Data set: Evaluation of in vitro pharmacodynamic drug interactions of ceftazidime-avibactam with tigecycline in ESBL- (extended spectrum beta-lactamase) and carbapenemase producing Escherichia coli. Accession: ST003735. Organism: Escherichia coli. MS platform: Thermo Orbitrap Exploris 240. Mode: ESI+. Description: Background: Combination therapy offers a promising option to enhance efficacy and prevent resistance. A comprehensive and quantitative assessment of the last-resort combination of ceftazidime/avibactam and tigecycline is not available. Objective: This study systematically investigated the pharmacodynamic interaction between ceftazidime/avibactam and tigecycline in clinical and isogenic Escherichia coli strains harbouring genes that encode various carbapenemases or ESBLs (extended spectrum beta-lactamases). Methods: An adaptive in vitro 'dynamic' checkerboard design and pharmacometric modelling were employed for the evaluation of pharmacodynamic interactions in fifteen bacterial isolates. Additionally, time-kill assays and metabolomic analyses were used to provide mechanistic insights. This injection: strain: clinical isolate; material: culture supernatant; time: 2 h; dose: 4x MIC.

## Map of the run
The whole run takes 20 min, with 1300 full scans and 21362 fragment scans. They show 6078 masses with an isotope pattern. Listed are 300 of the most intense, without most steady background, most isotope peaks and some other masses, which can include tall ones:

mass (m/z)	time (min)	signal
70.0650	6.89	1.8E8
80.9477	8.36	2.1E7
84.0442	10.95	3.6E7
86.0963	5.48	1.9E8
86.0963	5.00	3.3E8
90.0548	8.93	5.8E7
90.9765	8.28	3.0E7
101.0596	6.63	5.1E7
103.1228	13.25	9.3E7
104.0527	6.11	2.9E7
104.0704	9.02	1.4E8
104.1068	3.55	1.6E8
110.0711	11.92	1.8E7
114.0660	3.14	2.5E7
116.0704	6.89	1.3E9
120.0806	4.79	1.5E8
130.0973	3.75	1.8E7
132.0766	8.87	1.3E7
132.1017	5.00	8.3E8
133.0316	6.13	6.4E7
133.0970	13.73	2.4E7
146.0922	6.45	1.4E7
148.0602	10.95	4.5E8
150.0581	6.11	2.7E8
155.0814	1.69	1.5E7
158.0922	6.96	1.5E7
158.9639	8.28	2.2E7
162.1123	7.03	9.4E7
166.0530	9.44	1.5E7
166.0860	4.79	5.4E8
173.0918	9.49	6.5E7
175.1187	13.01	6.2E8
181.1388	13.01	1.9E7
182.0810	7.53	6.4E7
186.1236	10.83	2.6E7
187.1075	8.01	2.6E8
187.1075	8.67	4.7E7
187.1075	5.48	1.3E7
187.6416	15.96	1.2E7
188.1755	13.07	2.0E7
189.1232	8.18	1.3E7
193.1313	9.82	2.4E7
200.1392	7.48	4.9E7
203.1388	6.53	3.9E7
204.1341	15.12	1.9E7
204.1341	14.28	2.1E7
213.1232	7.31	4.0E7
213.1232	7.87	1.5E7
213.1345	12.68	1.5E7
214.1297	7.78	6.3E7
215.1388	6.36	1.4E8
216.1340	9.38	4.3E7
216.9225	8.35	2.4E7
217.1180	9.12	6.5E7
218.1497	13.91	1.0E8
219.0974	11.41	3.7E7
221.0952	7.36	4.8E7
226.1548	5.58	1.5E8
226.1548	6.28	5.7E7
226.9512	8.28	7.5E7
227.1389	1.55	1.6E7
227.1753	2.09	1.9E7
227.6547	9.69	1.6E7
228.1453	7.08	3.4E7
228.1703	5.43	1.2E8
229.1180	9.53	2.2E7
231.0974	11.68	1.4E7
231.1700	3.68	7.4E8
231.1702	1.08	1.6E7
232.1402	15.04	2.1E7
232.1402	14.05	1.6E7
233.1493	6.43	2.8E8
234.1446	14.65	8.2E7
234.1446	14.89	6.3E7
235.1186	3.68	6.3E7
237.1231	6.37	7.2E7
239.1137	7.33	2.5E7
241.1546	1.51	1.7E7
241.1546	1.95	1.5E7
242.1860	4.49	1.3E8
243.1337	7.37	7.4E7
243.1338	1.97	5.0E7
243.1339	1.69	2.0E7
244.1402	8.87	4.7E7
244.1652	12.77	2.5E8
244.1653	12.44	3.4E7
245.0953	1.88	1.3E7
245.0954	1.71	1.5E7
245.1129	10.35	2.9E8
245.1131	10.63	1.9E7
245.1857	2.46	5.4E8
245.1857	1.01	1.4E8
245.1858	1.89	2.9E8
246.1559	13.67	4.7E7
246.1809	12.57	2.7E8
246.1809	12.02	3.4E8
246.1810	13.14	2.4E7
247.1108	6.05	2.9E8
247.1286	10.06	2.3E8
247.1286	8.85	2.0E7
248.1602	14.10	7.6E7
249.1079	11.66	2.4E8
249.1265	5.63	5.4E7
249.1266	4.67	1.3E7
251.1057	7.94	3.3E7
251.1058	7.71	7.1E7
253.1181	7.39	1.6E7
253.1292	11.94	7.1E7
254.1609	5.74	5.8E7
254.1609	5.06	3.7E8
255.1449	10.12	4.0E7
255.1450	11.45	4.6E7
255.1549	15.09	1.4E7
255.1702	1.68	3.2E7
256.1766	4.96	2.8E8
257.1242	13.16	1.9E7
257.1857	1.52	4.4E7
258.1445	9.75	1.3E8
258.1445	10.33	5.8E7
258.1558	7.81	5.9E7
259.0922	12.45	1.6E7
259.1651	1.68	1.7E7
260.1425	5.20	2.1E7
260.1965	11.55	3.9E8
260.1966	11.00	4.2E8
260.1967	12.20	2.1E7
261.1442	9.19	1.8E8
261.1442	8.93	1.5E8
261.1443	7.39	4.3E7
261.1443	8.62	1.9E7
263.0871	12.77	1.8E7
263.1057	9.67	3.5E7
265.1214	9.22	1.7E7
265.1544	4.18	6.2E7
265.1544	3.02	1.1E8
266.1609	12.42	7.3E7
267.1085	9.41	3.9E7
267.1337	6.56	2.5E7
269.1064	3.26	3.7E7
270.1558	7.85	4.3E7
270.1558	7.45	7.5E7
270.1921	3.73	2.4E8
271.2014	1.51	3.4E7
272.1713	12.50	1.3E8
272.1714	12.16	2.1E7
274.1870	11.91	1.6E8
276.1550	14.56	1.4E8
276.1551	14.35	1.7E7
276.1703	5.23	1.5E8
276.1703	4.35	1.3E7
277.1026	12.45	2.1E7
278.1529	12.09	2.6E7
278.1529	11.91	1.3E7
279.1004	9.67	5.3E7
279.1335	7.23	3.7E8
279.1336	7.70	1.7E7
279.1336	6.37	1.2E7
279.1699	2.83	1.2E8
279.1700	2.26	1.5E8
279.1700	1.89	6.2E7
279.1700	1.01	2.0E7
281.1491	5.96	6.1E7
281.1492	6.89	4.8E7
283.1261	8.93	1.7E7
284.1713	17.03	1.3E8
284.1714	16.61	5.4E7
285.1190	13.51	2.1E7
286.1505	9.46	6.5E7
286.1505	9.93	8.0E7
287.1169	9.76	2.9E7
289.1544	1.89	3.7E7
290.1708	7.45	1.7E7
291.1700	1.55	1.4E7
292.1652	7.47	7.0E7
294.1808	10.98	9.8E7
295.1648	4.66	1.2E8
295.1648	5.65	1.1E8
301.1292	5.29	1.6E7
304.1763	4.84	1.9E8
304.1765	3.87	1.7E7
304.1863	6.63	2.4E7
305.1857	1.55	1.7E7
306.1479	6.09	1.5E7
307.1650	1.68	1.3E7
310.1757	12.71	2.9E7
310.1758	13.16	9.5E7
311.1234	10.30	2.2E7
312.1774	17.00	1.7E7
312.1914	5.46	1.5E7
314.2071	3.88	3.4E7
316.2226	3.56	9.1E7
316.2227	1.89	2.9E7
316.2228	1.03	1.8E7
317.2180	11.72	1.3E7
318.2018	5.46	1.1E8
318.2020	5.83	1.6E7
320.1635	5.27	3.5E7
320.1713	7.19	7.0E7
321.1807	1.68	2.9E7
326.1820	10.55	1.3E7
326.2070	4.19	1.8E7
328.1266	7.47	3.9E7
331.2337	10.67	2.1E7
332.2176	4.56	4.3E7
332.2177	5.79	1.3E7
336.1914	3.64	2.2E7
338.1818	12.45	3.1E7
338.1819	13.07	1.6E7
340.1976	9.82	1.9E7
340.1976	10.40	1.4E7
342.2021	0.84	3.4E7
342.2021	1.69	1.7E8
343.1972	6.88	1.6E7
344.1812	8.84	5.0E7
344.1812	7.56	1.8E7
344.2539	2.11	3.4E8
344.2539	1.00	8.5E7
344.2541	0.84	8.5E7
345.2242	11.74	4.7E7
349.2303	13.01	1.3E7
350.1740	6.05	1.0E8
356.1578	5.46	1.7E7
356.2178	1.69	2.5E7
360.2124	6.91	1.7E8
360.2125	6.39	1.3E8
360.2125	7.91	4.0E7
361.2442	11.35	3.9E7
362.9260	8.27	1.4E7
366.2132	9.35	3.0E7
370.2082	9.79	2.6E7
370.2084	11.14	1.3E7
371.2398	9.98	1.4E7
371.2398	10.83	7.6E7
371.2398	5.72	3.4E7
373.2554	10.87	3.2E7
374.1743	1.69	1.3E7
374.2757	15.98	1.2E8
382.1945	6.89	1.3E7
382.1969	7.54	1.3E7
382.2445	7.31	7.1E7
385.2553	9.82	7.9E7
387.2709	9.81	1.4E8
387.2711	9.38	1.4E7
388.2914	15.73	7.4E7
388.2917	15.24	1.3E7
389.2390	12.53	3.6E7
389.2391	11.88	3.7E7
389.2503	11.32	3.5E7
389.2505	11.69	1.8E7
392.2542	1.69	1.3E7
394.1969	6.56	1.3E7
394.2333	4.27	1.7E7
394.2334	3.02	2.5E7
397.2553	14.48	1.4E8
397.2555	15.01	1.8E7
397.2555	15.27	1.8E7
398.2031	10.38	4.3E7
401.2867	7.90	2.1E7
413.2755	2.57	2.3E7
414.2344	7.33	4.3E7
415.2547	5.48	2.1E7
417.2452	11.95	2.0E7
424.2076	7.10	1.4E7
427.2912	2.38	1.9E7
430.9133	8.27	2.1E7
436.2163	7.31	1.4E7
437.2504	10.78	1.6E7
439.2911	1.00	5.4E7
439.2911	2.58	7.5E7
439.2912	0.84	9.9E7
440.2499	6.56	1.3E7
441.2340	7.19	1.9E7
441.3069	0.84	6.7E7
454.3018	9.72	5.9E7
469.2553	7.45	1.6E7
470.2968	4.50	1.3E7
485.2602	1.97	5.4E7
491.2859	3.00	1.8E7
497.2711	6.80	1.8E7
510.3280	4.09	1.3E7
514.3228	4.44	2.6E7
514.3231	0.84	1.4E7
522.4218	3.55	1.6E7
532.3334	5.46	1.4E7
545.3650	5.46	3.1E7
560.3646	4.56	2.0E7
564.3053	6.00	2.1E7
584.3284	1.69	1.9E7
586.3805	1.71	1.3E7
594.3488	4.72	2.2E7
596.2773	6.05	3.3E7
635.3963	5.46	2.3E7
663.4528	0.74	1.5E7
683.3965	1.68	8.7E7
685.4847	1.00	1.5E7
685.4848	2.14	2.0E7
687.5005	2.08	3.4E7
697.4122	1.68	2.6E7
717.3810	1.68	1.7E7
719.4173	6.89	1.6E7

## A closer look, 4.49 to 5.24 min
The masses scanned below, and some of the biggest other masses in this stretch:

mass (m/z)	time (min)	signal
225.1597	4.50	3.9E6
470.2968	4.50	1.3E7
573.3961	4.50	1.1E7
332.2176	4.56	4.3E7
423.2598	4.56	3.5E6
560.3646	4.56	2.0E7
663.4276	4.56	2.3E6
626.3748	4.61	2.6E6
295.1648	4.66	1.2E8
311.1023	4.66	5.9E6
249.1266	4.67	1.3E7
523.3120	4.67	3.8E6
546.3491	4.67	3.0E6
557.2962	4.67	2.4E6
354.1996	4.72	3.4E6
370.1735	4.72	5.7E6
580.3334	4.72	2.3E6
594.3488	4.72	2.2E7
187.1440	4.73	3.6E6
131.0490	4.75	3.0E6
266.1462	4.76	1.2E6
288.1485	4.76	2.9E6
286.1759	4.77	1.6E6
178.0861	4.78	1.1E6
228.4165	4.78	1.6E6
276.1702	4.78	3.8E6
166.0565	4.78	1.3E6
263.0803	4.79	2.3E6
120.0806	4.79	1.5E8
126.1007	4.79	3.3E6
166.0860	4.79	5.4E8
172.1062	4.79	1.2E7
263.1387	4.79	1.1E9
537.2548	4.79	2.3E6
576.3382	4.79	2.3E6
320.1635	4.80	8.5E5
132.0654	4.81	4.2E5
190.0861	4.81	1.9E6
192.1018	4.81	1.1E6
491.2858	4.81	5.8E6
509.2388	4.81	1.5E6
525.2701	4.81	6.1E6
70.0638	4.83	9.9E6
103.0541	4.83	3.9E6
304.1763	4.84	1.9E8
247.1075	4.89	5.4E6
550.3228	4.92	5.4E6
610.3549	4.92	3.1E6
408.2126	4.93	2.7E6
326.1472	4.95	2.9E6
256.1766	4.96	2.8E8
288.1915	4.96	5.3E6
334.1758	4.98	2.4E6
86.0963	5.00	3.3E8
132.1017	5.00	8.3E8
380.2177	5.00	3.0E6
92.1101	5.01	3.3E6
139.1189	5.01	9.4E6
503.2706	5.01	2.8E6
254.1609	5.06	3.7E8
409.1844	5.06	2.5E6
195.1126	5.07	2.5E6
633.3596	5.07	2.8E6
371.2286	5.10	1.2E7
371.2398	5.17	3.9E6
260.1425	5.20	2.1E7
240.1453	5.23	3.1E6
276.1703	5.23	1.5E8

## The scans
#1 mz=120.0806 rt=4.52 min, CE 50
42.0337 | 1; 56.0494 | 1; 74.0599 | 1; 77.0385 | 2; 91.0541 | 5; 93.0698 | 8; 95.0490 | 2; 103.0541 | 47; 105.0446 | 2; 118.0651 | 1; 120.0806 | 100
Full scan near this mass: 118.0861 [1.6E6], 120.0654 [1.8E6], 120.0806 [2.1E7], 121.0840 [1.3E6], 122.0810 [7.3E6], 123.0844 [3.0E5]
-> Composition C8H10N+; not identified further. (p = 1.00).
Annotated peaks: m/z 120.0806 C8H10N+ (precursor); m/z 103.0541 C8H7+; m/z 93.0698 C7H9+; m/z 91.0541 C7H7+

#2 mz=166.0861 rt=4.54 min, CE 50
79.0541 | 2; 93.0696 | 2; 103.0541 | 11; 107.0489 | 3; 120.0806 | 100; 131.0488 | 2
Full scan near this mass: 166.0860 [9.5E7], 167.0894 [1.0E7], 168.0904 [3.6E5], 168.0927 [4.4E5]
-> C9H11NO2, seen as [M+H]+. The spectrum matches Phenylalanine, NC(Cc1ccccc1)C(=O)O (MSI level 2).
Annotated peaks: m/z 131.0488 C9H7O+; m/z 120.0806 C8H10N+; m/z 107.0489 C7H7O+; m/z 103.0541 C8H7+; m/z 93.0696 C7H9+; m/z 79.0541 C6H7+

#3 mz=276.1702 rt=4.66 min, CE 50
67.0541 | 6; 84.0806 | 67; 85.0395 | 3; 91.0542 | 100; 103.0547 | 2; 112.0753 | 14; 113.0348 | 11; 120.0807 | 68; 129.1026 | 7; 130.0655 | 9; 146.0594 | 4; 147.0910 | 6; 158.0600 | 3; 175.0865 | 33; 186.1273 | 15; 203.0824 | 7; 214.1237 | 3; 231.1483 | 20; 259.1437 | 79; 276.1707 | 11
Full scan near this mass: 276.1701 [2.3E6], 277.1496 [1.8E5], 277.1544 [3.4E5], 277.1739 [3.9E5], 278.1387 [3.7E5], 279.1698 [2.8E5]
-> Likely formula C15H21N3O2 ([M+H]+, ion C15H22N3O2+). (p = 0.97).
Annotated peaks: m/z 276.1707 C15H22N3O2+ (precursor); m/z 259.1437 C15H19N2O2+; m/z 231.1483 C14H19N2O+; m/z 186.1273 C13H16N+; m/z 175.0865 C10H11N2O+; m/z 147.0910 C9H11N2+; m/z 130.0655 C9H8N+; m/z 129.1026 C6H13N2O+; m/z 120.0807 C8H10N+; m/z 113.0348 C4H5N2O2+; m/z 112.0753 C6H10NO+; m/z 91.0542 C7H7+; m/z 84.0806 C5H10N+; m/z 67.0541 C5H7+
Ranked candidates for C15H21N3O2 [M+H]+: 3-(4-aminobutyl)-6-benzylpiperazine-2,5-dione, NCCCCC1NC(=O)C(Cc2ccccc2)NC1=O: 17%; CC(C)(N)CC1NC(=O)C(Cc2ccccc2)NC1=O (in silico): 5%; not listed: 78%

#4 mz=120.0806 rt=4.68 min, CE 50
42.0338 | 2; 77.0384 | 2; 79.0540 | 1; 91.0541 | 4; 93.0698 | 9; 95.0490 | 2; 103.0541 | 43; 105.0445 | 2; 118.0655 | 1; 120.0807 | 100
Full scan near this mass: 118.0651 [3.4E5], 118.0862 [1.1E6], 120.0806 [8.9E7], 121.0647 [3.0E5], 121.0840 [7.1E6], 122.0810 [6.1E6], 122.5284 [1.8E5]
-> Comes out with scan 2, which has this ion among its fragments, so it may be a piece formed before the scan. Without that clue: Composition C8H10N+; not identified further. May be an in-source fragment. (p = 1.00).
Annotated peaks: m/z 120.0807 C8H10N+ (precursor); m/z 103.0541 C8H7+; m/z 93.0698 C7H9+; m/z 91.0541 C7H7+

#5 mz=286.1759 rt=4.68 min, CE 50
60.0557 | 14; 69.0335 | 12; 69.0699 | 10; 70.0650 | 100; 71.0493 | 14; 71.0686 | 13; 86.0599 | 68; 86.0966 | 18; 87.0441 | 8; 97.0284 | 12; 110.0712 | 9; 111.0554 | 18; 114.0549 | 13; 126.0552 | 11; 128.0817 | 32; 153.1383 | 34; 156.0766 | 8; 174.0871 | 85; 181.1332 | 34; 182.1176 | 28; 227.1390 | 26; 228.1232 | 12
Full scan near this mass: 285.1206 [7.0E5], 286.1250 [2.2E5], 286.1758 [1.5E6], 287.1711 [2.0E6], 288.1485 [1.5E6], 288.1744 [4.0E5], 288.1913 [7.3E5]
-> Best ion formula, uncertain: C13H24N3O4+. (p = 0.53).
Annotated peaks: m/z 228.1232 C11H18NO4+; m/z 227.1390 C11H19N2O3+; m/z 182.1176 C10H16NO2+; m/z 181.1332 C10H17N2O+; m/z 174.0871 C6H12N3O3+; m/z 156.0766 C6H10N3O2+; m/z 153.1383 C9H17N2+; m/z 128.0817 C5H10N3O+; m/z 126.0552 C6H8NO2+; m/z 114.0549 C5H8NO2+; m/z 111.0554 C5H7N2O+; m/z 110.0712 C5H8N3+; m/z 97.0284 C5H5O2+; m/z 87.0441 C4H7O2+; m/z 86.0966 C5H12N+; m/z 86.0599 C4H8NO+; m/z 71.0493 C4H7O+; m/z 70.0650 C4H8N+; m/z 69.0699 C5H9+; m/z 69.0335 C4H5O+

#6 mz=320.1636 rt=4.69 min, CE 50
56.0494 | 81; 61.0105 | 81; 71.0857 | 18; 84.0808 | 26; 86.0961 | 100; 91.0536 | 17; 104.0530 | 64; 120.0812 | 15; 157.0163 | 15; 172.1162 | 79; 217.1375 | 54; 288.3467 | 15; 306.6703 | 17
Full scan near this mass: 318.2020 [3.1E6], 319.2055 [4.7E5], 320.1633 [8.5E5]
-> Likely formula C13H25N3O4S ([M+H]+, ion C13H26N3O4S+). (p = 0.97). Class: Carboxylic acids and derivatives.
Annotated peaks: m/z 217.1375 C10H21N2OS+; m/z 172.1162 C9H18NS+; m/z 120.0812 C8H10N+; m/z 104.0530 C4H10NS+; m/z 91.0536 C7H7+; m/z 86.0961 C5H12N+; m/z 84.0808 C5H10N+; m/z 71.0857 C5H11+; m/z 61.0105 C2H5S+; m/z 56.0494 C3H6N+
Ranked candidates for C13H25N3O4S [M+H]+: Met-Ile-Gly, CCC(C)C(NC(=O)C(N)CCSC)C(=O)NCC(=O)O: 35%; Met-Leu-Gly, CSCCC(N)C(=O)NC(CC(C)C)C(=O)NCC(=O)O: 8%; not listed: 57%

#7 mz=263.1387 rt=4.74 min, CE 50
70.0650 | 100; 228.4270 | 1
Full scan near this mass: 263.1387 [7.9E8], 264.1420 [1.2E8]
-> Best ion formula, uncertain: C14H19N2O3+. A better scan would help confirm this. (p = 0.75).
Annotated peaks: m/z 70.0650 C4H8N+
Ranked candidates for C14H18N2O3 [M+H]+: Prolylyphenylalanine, O=C(O)C(Cc1ccccc1)NC(=O)C1CCCN1: 20%; not listed: 80%

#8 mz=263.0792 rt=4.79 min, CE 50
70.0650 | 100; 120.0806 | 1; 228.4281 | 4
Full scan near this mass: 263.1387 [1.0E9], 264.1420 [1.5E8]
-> Composition C11H16KN2O3+; not identified further. Another ion of the same compound would help confirm this. (p = 0.97) The spectrum may be mixed.
Annotated peaks: m/z 70.0650 C4H8N+

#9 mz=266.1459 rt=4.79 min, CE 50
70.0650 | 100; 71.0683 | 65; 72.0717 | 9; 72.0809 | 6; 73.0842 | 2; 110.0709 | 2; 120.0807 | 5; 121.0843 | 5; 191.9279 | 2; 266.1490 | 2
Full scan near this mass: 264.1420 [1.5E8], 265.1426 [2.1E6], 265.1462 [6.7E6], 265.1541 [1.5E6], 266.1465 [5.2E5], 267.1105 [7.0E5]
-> Small ions: 72.0809 C4H10N+, 70.0650 C4H8N+. Often a marker: 70.0650 (proline immonium); isomers are possible.

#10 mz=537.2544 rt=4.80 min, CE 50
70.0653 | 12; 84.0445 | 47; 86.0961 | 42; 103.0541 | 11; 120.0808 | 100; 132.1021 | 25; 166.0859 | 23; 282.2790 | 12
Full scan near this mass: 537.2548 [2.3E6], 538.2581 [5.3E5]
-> Composition C25H37N4O9+; not identified further. (p = 0.98).
Annotated peaks: m/z 166.0859 C9H12NO2+; m/z 132.1021 C6H14NO2+; m/z 120.0808 C8H10N+; m/z 103.0541 C8H7+; m/z 86.0961 C5H12N+; m/z 84.0445 C4H6NO+; m/z 70.0653 C4H8N+

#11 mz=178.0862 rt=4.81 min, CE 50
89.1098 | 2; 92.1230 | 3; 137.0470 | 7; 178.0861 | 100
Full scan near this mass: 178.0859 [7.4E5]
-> Likely formula C10H11NO2 ([M+H]+, ion C10H12NO2+). (p = 0.86).
Annotated peaks: m/z 178.0861 C10H12NO2+ (precursor); m/z 137.0470 C7H7NO2+•

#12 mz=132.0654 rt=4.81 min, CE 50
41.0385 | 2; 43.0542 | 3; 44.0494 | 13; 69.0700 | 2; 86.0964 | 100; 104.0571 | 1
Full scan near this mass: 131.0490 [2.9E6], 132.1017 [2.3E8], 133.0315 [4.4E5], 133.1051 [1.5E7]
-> Composition C5H10NO3+; not identified further. Some main peaks are unassigned, so the spectrum may be mixed. The spectrum may be mixed.

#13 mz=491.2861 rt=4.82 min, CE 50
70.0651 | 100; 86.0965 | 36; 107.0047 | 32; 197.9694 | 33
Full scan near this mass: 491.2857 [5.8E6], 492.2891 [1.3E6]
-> Composition C25H39N4O6+; not identified further. A better scan would help confirm this. (p = 0.98).
Annotated peaks: m/z 86.0965 C5H12N+; m/z 70.0651 C4H8N+

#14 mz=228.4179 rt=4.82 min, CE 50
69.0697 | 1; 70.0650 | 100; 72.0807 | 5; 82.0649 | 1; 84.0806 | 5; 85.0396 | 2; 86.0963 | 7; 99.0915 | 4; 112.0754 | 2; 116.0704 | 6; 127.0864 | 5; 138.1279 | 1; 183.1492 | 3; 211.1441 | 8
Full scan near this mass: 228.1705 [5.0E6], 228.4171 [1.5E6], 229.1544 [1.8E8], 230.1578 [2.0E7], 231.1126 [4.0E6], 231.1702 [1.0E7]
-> No annotation. The spectrum may be mixed.

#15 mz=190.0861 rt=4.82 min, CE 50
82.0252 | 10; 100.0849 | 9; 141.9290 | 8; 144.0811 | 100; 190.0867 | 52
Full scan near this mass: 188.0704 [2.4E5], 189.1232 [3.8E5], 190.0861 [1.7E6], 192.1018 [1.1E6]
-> Likely formula C11H11NO2 ([M+H]+, ion C11H12NO2+). (p = 0.93).
Annotated peaks: m/z 190.0867 C11H12NO2+ (precursor); m/z 144.0811 C10H10N+

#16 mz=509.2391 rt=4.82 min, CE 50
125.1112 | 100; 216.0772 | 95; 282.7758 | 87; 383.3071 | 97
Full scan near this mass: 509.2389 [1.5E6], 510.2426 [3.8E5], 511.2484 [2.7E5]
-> Best ion formula, uncertain: C27H33N4O6+. Some main peaks are unassigned, so the spectrum may be mixed.

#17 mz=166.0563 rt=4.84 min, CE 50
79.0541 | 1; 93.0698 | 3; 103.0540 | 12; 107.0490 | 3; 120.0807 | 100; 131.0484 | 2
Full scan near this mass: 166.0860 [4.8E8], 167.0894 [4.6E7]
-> Small ions: 120.0807 C8H10N+, 103.0540 C8H7+. Often a marker: 120.0807 (phenylalanine immonium); isomers are possible. The spectrum may be mixed.

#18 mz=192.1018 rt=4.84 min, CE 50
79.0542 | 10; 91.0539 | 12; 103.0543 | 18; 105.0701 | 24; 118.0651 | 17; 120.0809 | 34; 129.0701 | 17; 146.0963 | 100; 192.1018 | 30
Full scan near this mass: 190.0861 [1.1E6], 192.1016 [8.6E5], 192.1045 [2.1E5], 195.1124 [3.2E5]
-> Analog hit: 2-Hydroxy-N-phenylpropanamide | CC(O)C(=O)Nc1ccccc1 | [M+H]+ | delta +26.0157 | +C2H2. (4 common, 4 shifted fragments) Ion C11H14NO2+, neutral C11H13NO2. Likely change: C2H2 more (two carbons and a double bond).
Annotated peaks: m/z 192.1018 C11H14NO2+ (precursor); m/z 146.0963 C10H12N+; m/z 129.0701 C10H9+; m/z 120.0809 C8H10N+; m/z 118.0651 C8H8N+; m/z 105.0701 C8H9+; m/z 103.0543 C8H7+; m/z 91.0539 C7H7+; m/z 79.0542 C6H7+

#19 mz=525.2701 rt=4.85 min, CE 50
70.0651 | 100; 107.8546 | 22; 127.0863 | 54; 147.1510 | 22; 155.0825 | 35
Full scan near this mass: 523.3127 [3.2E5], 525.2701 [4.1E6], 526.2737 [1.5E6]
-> Best ion formula, uncertain: C28H37N4O6+. (p = 0.59).
Annotated peaks: m/z 127.0863 C6H11N2O+; m/z 70.0651 C4H8N+
Ranked candidates for C28H36N4O6 [M+H]+: CC(C)(C)OC(=O)NC(Cc1ccc(OCc2ccccc2)cc1)C(=O)N1CCCC1C(=O)NCC(N)=O: 15%; not listed: 85%

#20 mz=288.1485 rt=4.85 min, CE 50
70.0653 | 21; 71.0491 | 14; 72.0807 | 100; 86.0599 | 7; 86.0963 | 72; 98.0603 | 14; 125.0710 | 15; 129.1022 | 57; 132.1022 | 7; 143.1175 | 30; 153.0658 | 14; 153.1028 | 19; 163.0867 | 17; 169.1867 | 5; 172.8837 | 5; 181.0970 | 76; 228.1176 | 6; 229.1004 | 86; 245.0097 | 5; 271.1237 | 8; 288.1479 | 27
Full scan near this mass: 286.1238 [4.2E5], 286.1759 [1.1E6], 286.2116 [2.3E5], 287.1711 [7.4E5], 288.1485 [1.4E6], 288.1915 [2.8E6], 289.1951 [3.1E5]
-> Likely formula C11H21N5O2S ([M+H]+, ion C11H22N5O2S+). (p = 0.90) Class: Carboximidic acids and derivatives. The spectrum may be mixed.
Annotated peaks: m/z 288.1479 C11H22N5O2S+ (precursor); m/z 229.1004 C10H17N2O2S+; m/z 181.0970 C9H13N2O2+; m/z 163.0867 C9H11N2O+; m/z 153.1028 C8H13N2O+; m/z 153.0658 C7H9N2O2+; m/z 143.1175 C7H15N2O+; m/z 132.1022 C6H14NO2+; m/z 129.1022 C6H13N2O+; m/z 125.0710 C6H9N2O+; m/z 98.0603 C5H8NO+; m/z 86.0963 C5H12N+; m/z 86.0599 C4H8NO+; m/z 72.0807 C4H10N+; m/z 71.0491 C4H7O+; m/z 70.0653 C4H8N+
Ranked candidates for C11H21N5O2S [M+H]+: CSCCC1NC(=O)C(CCCNC(=N)N)NC1=O (in silico): 22%; not listed: 78%

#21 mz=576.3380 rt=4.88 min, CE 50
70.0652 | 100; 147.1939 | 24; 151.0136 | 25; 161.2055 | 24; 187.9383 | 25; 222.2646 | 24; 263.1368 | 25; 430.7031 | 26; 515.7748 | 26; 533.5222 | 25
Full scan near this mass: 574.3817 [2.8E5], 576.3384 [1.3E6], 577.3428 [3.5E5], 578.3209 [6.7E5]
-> Best ion formula, uncertain: C29H46N5O7+. A better scan would help confirm this. Some main peaks are unassigned, so the spectrum may be mixed.

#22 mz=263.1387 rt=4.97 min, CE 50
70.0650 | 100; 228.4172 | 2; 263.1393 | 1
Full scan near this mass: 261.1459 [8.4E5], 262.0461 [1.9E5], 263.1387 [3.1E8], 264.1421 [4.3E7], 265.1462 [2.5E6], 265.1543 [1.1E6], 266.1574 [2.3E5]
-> Likely formula C14H18N2O3 ([M+H]+, ion C14H19N2O3+). A better scan would help confirm this. (p = 0.83).
Annotated peaks: m/z 263.1393 C14H19N2O3+ (precursor); m/z 70.0650 C4H8N+
Ranked candidates for C14H18N2O3 [M+H]+: Prolylyphenylalanine, O=C(O)C(Cc1ccccc1)NC(=O)C1CCCN1: 24%; not listed: 76%

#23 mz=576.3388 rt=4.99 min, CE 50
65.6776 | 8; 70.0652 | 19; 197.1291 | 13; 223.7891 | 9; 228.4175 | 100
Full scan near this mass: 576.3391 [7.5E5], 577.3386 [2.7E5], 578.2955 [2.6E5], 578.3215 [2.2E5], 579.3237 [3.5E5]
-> Best ion formula, uncertain: C29H46N5O7+. Another ion of the same compound would help confirm this. Some main peaks are unassigned, so the spectrum may be mixed.

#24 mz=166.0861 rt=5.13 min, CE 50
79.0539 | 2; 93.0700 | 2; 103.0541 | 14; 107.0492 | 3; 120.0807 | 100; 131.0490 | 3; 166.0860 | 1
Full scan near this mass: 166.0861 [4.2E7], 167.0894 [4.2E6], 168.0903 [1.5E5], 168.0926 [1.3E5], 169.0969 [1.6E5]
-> Neutral formula C9H11NO2 ([M+H]+); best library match Phenylalanine, SMILES OC(=O)C(N)Cc1ccccc1. Belongs to Organic acids and derivatives > Carboxylic acids and derivatives.
Annotated peaks: m/z 166.0860 C9H12NO2+ (precursor); m/z 131.0490 C9H7O+; m/z 120.0807 C8H10N+; m/z 107.0492 C7H7O+; m/z 103.0541 C8H7+; m/z 93.0700 C7H9+; m/z 79.0539 C6H7+

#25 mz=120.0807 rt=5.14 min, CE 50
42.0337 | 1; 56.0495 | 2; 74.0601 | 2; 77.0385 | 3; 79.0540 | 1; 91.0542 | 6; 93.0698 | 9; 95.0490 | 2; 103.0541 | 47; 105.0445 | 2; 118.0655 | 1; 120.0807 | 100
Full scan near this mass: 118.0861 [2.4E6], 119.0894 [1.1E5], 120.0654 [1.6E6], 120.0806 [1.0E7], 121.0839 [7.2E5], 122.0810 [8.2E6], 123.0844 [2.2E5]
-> This mass peaks at the same time as that of scan 2, which has this ion among its fragments, so it may be a piece broken off in the ion source. Going by this scan only: Composition C8H10N+; not identified further. May be an in-source fragment. (p = 1.00).
Annotated peaks: m/z 120.0807 C8H10N+ (precursor); m/z 103.0541 C8H7+; m/z 93.0698 C7H9+; m/z 91.0542 C7H7+; m/z 77.0385 C6H5+

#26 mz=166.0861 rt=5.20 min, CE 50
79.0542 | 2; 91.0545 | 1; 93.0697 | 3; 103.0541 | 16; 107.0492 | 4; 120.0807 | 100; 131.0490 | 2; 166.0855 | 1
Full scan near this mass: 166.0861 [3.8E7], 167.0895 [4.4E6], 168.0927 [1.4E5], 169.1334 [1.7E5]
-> Neutral formula C9H11NO2 ([M+H]+); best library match Phenylalanine, SMILES NC(Cc1ccccc1)C(=O)O. Belongs to Carboxylic acids and derivatives.
Annotated peaks: m/z 166.0855 C9H12NO2+ (precursor); m/z 131.0490 C9H7O+; m/z 120.0807 C8H10N+; m/z 107.0492 C7H7O+; m/z 103.0541 C8H7+; m/z 93.0697 C7H9+; m/z 91.0545 C7H7+; m/z 79.0542 C6H7+

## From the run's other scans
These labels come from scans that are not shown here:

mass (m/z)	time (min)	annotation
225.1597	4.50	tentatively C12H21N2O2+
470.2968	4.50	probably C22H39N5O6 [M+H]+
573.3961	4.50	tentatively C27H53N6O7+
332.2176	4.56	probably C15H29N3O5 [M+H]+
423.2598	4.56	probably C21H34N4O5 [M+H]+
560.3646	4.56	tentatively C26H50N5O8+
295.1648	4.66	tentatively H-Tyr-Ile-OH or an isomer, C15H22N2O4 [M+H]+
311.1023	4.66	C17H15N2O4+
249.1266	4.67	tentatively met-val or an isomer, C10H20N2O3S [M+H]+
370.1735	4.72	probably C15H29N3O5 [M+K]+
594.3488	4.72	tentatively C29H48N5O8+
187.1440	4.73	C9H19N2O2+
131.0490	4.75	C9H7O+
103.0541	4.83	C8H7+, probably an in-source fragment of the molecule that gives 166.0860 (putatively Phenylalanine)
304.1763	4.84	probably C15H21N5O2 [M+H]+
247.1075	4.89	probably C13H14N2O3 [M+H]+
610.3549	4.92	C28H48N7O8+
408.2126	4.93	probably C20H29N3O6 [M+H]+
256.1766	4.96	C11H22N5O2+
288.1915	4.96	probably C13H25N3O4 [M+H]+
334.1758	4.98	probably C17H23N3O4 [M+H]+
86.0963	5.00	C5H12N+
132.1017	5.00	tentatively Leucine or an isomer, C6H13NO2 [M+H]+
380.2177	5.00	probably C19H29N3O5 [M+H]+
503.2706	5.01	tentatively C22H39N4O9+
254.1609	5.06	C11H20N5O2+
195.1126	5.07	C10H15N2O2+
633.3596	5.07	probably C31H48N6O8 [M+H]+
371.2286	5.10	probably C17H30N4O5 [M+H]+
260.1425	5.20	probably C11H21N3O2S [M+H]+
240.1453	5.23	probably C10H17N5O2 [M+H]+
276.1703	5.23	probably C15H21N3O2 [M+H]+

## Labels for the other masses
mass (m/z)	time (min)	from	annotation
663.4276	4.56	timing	probably [2M+H]+ of the molecule that gives 332.2176 (C15H29N3O5)
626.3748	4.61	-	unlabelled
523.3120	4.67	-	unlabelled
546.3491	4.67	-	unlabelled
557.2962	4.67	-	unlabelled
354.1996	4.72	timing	probably [M+Na]+ of the molecule that gives 370.1735 (C15H29N3O5)
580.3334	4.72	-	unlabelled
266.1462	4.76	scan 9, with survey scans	probably an isotope peak of 263.1387
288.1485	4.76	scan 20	probably C11H21N5O2S [M+H]+ (the spectrum may be mixed)
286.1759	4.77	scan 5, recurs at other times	tentatively C13H24N3O4+ (perhaps background, or a peak's tail)
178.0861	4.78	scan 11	probably C10H11NO2 [M+H]+
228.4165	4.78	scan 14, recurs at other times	unlabelled (perhaps background, or a peak's tail)
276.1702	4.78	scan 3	probably C15H21N3O2 [M+H]+
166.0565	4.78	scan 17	unlabelled
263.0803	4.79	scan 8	probably C11H16KN2O3+ (the spectrum may be mixed)
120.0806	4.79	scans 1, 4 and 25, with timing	C8H10N+, probably an in-source fragment of the molecule that gives 166.0860 (putatively Phenylalanine)
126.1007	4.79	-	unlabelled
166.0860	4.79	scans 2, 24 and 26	putatively Phenylalanine, C9H11NO2 [M+H]+
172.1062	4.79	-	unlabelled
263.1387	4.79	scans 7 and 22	probably C14H18N2O3 [M+H]+
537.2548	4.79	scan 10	C25H37N4O9+
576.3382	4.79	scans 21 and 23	tentatively C29H46N5O7+ (the spectrum may be mixed)
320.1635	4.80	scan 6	probably C13H25N3O4S [M+H]+
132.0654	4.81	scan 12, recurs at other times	probably C5H10NO3+ (the spectrum may be mixed) (perhaps background, or a peak's tail)
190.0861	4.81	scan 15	probably C11H11NO2 [M+H]+
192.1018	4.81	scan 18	probably C11H13NO2 [M+H]+
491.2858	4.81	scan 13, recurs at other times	probably C25H39N4O6+ (perhaps background, or a peak's tail)
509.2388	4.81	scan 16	tentatively C27H33N4O6+ (the spectrum may be mixed)
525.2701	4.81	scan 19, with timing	probably [2M+H]+ of the molecule that gives 263.1387 (C14H18N2O3)
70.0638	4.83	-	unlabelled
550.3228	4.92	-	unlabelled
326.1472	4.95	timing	probably [M+K]+ of the molecule that gives 288.1915 (C13H25N3O4)
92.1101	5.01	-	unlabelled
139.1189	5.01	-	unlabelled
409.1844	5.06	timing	probably [M+K]+ of the molecule that gives 371.2286 (C17H30N4O5)
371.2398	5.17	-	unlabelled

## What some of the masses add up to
- At 4.56 min, 2 masses probably come from one molecule, C15H29N3O5: 332.2176 [M+H]+ and 663.4276 [2M+H]+.
- At 4.72 min, 2 masses probably come from one molecule, C15H29N3O5: 370.1735 [M+K]+ and 354.1996 [M+Na]+.
- At 4.79 min, 3 masses probably come from one molecule, putatively Phenylalanine (C9H11NO2): 166.0860 [M+H]+, 103.0541 fragment and 120.0806 fragment.
- At 4.79 min, 2 masses probably come from one molecule, C14H18N2O3: 263.1387 [M+H]+ and 525.2701 [2M+H]+.
- At 4.96 min, 2 masses probably come from one molecule, C13H25N3O4: 288.1915 [M+H]+ and 326.1472 [M+K]+.
- At 5.10 min, 2 masses probably come from one molecule, C17H30N4O5: 371.2286 [M+H]+ and 409.1844 [M+K]+.